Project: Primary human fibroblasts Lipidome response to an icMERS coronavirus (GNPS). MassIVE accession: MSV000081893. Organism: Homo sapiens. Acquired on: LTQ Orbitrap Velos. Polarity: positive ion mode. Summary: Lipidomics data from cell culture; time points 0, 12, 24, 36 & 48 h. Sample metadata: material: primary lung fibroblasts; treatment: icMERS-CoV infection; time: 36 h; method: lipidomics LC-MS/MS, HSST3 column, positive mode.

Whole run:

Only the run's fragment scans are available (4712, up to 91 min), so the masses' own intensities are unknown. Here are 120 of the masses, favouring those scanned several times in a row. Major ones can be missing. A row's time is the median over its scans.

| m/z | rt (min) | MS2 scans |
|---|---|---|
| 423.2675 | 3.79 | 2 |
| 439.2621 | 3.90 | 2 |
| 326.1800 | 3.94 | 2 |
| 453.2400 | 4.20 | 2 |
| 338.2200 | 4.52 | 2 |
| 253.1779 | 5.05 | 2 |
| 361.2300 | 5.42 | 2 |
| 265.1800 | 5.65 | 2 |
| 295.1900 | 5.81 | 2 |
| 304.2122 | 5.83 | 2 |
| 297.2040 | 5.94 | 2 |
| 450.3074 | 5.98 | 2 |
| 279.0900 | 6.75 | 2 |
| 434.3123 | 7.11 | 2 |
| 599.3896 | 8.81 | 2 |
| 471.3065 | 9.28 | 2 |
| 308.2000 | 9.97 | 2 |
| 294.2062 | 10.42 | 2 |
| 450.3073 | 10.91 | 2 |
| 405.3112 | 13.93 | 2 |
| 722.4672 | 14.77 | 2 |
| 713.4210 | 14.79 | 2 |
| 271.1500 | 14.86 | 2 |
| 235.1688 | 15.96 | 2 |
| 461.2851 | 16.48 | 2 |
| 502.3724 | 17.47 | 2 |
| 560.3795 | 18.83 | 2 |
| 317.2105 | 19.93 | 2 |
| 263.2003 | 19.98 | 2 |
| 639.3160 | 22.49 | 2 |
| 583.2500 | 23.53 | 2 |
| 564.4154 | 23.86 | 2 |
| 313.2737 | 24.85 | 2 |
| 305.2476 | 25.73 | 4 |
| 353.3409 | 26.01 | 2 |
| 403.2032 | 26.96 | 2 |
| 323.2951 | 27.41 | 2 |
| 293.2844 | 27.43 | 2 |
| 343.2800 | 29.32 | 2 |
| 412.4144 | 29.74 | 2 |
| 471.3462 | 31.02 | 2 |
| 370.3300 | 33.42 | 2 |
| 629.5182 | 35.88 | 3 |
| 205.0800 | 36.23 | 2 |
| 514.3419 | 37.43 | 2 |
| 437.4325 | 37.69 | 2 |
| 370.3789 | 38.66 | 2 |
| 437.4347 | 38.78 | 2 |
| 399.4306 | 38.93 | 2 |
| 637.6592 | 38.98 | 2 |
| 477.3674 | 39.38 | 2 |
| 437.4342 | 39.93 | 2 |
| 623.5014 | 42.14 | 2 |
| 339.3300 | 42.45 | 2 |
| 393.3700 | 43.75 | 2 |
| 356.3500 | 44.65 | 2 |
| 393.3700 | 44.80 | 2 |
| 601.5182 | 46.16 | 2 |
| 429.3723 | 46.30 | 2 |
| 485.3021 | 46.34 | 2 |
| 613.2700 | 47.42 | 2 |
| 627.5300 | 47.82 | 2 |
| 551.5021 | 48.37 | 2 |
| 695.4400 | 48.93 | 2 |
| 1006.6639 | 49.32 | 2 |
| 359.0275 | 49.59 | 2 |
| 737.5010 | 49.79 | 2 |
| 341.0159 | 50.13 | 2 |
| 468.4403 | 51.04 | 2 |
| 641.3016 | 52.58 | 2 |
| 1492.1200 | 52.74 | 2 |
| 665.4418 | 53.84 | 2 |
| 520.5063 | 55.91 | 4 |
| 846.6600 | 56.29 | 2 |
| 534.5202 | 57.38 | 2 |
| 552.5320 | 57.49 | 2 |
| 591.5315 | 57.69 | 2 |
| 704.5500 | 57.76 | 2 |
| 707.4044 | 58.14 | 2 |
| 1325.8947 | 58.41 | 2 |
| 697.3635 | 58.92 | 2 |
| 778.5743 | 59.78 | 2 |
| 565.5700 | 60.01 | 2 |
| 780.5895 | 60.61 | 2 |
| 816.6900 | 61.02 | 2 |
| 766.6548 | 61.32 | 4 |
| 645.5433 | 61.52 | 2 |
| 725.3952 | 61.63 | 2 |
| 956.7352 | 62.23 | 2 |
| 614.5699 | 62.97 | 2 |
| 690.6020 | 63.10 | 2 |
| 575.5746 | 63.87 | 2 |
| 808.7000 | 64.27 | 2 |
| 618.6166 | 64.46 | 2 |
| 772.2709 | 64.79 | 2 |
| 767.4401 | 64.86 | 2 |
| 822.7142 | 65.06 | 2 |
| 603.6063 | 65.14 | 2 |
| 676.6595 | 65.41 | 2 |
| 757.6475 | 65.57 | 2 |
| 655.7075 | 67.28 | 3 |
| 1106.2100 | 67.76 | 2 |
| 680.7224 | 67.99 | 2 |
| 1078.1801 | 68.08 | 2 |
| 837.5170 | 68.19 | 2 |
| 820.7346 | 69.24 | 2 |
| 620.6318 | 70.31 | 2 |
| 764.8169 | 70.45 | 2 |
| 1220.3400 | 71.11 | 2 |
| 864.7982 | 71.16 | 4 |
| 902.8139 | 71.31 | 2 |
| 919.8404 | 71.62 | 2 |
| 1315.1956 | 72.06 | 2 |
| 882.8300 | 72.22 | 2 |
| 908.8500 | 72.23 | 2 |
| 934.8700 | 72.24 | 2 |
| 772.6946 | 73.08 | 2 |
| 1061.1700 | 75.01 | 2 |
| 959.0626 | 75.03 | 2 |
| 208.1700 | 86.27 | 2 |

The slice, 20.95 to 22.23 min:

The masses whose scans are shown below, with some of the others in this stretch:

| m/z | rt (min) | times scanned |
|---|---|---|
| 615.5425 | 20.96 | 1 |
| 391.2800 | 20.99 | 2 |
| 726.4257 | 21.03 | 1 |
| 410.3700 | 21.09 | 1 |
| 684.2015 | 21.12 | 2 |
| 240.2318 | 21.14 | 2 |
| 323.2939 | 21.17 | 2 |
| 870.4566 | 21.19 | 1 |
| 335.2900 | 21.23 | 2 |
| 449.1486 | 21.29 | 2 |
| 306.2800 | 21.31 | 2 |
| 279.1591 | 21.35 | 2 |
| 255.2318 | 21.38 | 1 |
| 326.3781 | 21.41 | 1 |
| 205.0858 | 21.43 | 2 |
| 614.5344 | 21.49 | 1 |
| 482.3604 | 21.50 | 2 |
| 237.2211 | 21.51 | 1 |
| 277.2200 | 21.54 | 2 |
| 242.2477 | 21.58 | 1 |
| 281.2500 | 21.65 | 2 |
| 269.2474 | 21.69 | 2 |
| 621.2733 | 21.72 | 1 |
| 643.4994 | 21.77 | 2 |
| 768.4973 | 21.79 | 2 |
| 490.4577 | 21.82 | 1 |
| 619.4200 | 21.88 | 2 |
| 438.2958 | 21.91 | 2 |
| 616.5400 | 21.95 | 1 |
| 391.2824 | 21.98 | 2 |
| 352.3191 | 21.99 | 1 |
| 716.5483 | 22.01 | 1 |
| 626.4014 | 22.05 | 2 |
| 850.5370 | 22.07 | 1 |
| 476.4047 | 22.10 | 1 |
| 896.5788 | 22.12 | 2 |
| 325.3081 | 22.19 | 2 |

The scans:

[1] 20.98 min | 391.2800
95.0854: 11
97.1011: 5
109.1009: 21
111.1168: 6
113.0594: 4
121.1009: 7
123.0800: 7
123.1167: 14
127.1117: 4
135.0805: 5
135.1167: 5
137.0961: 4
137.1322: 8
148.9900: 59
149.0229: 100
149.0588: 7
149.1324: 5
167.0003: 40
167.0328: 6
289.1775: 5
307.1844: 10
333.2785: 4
Ion formula probably C24H39O4+. This scan alone may not settle the call. (p = 0.57).
Peak formulas, by exact mass:
95.0854 C7H11+
97.1011 C7H13+
109.1009 C8H13+
111.1168 C8H15+
113.0594 C6H9O2+
121.1009 C9H13+
123.0800 C8H11O+
123.1167 C9H15+
127.1117 C8H15O+
135.0805 C9H11O+
135.1167 C10H15+
137.0961 C9H13O+
137.1322 C10H17+
149.0229 C8H5O3+
149.0588 C9H9O2+
149.1324 C11H17+
167.0328 C8H7O4+
289.1775 C18H25O3+
333.2785 C22H37O2+ (loss of C2H2O2)

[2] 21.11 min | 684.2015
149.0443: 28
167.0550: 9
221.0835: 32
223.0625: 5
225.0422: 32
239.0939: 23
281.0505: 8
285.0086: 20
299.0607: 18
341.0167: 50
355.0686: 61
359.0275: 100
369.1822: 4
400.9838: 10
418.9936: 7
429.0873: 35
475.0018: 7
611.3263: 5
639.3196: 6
Reads as siloxane background ion. (p = 0.95)

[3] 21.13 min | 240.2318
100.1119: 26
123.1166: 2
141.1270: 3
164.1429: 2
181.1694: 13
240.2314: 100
Ion formula probably C15H30NO+. (p = 0.64).
Peak formulas, by exact mass:
100.1119 C6H14N+
123.1166 C9H15+
141.1270 C9H17O+ (loss of C6H13N)
240.2314 precursor

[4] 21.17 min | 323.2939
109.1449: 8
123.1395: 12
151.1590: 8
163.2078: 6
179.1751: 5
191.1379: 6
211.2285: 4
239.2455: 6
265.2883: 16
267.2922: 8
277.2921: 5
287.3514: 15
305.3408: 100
Composition C21H39O2+; not identified further. This scan alone may not settle the call. Much of the strong signal is not assigned to this ion.

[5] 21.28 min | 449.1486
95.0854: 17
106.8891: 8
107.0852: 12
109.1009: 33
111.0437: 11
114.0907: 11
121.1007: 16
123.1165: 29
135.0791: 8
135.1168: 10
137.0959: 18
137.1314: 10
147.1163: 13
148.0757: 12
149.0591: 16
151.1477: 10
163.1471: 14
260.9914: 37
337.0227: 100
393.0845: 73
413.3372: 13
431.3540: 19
Precursor loses C4H8 to 393.0845. Fragments with one fitting formula: 151.1477 C11H19+, 147.1163 C11H15+, 135.1168 C10H15+, 123.1165 C9H15+, 121.1007 C9H13+, 109.1009 C8H13+, 107.0852 C8H11+, 95.0854 C7H11+.

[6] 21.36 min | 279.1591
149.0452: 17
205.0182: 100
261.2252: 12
Composition C16H23O4+; not identified further. This scan alone may not settle the call. Much of the strong signal is not assigned to this ion.

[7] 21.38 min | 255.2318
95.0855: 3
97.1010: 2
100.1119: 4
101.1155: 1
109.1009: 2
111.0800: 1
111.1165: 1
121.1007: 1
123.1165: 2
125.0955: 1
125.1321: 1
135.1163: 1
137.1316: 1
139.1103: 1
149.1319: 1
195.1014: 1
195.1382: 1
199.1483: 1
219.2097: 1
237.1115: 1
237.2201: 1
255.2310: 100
Composition C16H31O2+; not identified further. (p = 1.00).
Peak formulas, by exact mass:
95.0855 C7H11+
97.1010 C7H13+
109.1009 C8H13+
111.0800 C7H11O+
111.1165 C8H15+
121.1007 C9H13+
123.1165 C9H15+
125.0955 C8H13O+
125.1321 C9H17+
135.1163 C10H15+
137.1316 C10H17+
139.1103 C9H15O+
219.2097 C16H27+ (loss of 2 H2O)
237.2201 C16H29O+ (loss of H2O)
255.2310 precursor

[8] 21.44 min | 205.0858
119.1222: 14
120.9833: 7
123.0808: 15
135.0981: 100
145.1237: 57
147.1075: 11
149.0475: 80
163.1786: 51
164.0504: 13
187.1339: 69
Composition C12H13O3+; not identified further. This scan alone may not settle the call. Much of the strong signal is not assigned to this ion.

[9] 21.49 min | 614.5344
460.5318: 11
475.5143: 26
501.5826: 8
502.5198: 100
Reads as inorganic or metal-containing ion. (p = 0.80)

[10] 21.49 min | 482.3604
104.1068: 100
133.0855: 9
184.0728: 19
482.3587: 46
A weak lead: LPC O-16:0, C24H52NO6P, [M+H]+. (p = 0.67).
Peak formulas, by exact mass:
104.1068 C5H14NO+
184.0728 C5H15NO4P+
482.3587 precursor

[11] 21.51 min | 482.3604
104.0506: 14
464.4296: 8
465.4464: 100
Composition C24H53NO6P+; not identified further. This scan alone may not settle the call. Much of the strong signal is not assigned to this ion.

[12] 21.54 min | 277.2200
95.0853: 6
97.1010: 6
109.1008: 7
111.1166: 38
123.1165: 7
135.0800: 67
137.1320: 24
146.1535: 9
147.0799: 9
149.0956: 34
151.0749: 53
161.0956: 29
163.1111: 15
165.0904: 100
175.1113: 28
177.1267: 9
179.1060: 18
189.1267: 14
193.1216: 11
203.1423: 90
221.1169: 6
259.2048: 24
Not annotated.

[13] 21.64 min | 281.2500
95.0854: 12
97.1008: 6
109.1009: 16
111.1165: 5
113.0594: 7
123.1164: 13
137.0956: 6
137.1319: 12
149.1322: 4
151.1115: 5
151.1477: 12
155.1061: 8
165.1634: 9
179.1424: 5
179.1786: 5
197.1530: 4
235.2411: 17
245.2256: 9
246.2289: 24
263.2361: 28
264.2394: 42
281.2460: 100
Composition C18H33O2+; not identified further. (p = 1.00).
Peak formulas, by exact mass:
95.0854 C7H11+
97.1008 C7H13+
109.1009 C8H13+
111.1165 C8H15+
113.0594 C6H9O2+
123.1164 C9H15+
137.0956 C9H13O+
137.1319 C10H17+
149.1322 C11H17+
151.1115 C10H15O+
151.1477 C11H19+
155.1061 C9H15O2+
165.1634 C12H21+
179.1424 C12H19O+
179.1786 C13H23+
197.1530 C12H21O2+ (loss of C6H12)
235.2411 C17H31+ (loss of CH2O2)
245.2256 C18H29+ (loss of 2 H2O)
263.2361 C18H31O+ (loss of H2O)
281.2460 precursor

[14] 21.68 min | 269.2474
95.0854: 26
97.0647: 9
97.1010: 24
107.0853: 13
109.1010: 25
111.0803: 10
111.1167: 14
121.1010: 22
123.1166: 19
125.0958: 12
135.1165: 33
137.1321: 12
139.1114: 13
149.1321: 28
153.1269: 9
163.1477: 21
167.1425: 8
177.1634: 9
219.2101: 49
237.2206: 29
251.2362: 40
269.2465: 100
Composition C17H33O2+; not identified further. (p = 1.00).
Peak formulas, by exact mass:
95.0854 C7H11+
97.0647 C6H9O+
97.1010 C7H13+
107.0853 C8H11+
109.1010 C8H13+
111.0803 C7H11O+
111.1167 C8H15+
121.1010 C9H13+
123.1166 C9H15+
125.0958 C8H13O+
135.1165 C10H15+
137.1321 C10H17+
139.1114 C9H15O+
153.1269 C10H17O+
167.1425 C11H19O+
219.2101 C16H27+
237.2206 C16H29O+ (loss of CH4O)
251.2362 C17H31O+ (loss of H2O)
269.2465 precursor

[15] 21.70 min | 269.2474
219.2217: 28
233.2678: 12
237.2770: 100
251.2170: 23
Ion formula probably C17H33O2+. Much of the strong signal is not assigned to this ion.

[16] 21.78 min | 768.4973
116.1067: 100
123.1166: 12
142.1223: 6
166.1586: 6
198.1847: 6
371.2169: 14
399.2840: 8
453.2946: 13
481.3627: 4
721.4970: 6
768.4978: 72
Fragments with one fitting formula: 166.1586 C11H20N+, 123.1166 C9H15+.

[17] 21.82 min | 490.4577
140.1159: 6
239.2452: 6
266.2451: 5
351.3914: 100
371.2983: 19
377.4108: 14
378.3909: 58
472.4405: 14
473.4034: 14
Composition C28H56N7+; not identified further. This scan alone may not settle the call. Much of the strong signal is not assigned to this ion.

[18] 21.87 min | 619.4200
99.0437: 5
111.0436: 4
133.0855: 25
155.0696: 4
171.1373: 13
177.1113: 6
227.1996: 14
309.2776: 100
Candidate ion formulas, none certain: C36H59O8+ 0.30.

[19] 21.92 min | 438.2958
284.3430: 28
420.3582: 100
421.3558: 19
Composition C21H45NO6P+; not identified further. This scan alone may not settle the call. Much of the strong signal is not assigned to this ion.

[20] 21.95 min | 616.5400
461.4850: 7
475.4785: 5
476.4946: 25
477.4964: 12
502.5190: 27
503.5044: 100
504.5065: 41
Reads as inorganic or metal-containing ion. (p = 0.80)

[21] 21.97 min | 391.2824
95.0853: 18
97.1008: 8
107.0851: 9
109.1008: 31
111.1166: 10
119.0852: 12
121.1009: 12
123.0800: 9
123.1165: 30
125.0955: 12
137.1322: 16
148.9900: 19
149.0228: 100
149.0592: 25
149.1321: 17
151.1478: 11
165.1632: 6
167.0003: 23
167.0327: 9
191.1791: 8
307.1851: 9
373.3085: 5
Ion formula probably C24H39O4+. (p = 0.66).
Peak formulas, by exact mass:
95.0853 C7H11+
97.1008 C7H13+
107.0851 C8H11+
109.1008 C8H13+
111.1166 C8H15+
119.0852 C9H11+
121.1009 C9H13+
123.0800 C8H11O+
123.1165 C9H15+
125.0955 C8H13O+
137.1322 C10H17+
149.0228 C8H5O3+
149.0592 C9H9O2+
149.1321 C11H17+
151.1478 C11H19+
165.1632 C12H21+
167.0327 C8H7O4+
191.1791 C14H23+

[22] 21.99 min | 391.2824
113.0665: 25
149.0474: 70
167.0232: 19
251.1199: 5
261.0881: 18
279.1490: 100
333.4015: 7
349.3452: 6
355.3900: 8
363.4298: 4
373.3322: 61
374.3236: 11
Ion formula probably C22H40NaO4+. This scan alone may not settle the call. Much of the strong signal is not assigned to this ion.

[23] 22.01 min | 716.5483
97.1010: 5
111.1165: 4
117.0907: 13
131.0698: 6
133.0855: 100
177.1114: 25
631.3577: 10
Tentatively CCCCCCCCCCCCCCOCCOCCOCCOCCOCCOCCOCCOCCOCCOCCOCCO or a related isomer (C36H74O12, [M+NH4]+). (p = 0.52).
Ranked candidates for C36H74O12 [M+NH4]+:
0.44 CCCCCCCCCCCCCCOCCOCCOCCOCCOCCOCCOCCOCCOCCOCCOCCO
0.56 none of these
Peak formulas, by exact mass:
97.1010 C7H13+
111.1165 C8H15+
117.0907 C6H13O2+
131.0698 C6H11O3+
133.0855 C6H13O3+
177.1114 C8H17O4+

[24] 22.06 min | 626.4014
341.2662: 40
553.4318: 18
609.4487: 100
Composition C37H56NO7+; not identified further. This scan alone may not settle the call. Much of the strong signal is not assigned to this ion.

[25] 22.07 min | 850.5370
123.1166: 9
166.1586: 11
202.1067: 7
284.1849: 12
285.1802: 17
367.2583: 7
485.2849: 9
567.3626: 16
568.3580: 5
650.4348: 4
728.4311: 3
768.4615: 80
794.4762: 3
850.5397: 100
Fragments with one fitting formula: 166.1586 C11H20N+, 123.1166 C9H15+.

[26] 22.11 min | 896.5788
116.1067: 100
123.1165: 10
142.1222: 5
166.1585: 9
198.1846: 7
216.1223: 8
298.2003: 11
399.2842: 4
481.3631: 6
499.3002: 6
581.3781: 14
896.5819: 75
Fragments with one fitting formula: 166.1585 C11H20N+, 123.1165 C9H15+.

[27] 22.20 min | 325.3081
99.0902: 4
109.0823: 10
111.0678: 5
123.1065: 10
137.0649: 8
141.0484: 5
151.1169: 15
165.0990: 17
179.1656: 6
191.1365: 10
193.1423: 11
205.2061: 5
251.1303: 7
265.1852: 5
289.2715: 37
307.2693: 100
Composition C21H41O2+; not identified further. This scan alone may not settle the call. Much of the strong signal is not assigned to this ion.

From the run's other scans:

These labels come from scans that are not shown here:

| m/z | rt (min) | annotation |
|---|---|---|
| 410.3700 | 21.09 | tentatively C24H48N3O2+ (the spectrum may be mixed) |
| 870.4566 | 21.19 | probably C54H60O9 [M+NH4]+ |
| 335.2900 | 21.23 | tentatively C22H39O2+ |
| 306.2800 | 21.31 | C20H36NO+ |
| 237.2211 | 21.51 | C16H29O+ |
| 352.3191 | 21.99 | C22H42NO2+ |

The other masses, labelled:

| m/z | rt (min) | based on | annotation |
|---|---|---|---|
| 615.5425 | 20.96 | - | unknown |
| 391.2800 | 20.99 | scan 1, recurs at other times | tentatively C24H39O4+ (perhaps background, or a peak's tail) |
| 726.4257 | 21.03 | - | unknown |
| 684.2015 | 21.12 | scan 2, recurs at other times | probably a siloxane background ion (perhaps background, or a peak's tail) |
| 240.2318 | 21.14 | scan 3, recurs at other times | tentatively C15H30NO+ (perhaps background, or a peak's tail) |
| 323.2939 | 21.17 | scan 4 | probably C21H39O2+ (the spectrum may be mixed) |
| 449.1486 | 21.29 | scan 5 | unknown |
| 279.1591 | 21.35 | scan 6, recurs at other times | probably C16H23O4+ (the spectrum may be mixed) (perhaps background, or a peak's tail) |
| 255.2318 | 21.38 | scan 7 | C16H31O2+ |
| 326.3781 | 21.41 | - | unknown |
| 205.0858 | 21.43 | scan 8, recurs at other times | probably C12H13O3+ (the spectrum may be mixed) (perhaps background, or a peak's tail) |
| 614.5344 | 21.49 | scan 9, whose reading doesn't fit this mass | unknown |
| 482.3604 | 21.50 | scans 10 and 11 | tentatively LPC O-16:0, C24H52NO6P [M+H]+ |
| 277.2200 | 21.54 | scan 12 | unknown |
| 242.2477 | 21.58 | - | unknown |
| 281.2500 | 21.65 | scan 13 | C18H33O2+ |
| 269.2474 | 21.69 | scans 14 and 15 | C17H33O2+ |
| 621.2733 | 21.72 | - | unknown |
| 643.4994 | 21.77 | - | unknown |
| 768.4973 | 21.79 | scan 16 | unknown |
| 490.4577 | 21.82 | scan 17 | probably C28H56N7+ (the spectrum may be mixed) |
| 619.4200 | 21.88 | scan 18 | unknown |
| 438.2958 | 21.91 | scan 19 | probably C21H45NO6P+ (the spectrum may be mixed) |
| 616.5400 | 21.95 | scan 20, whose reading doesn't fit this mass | unknown |
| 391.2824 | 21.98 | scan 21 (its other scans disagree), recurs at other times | tentatively C24H39O4+ (perhaps background, or a peak's tail) |
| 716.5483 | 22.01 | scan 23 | tentatively CCCCCCCCCCCCCCOCCOCCOCCOCCOCCOCCOCCOCCOCCOCCOCCO or an isomer, C36H74O12 [M+NH4]+, usually a lab contaminant |
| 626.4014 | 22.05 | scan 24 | probably C37H56NO7+ (the spectrum may be mixed) |
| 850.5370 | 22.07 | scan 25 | unknown |
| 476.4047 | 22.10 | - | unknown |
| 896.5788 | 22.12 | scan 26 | unknown |
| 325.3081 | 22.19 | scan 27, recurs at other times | probably C21H41O2+ (the spectrum may be mixed) (perhaps background, or a peak's tail) |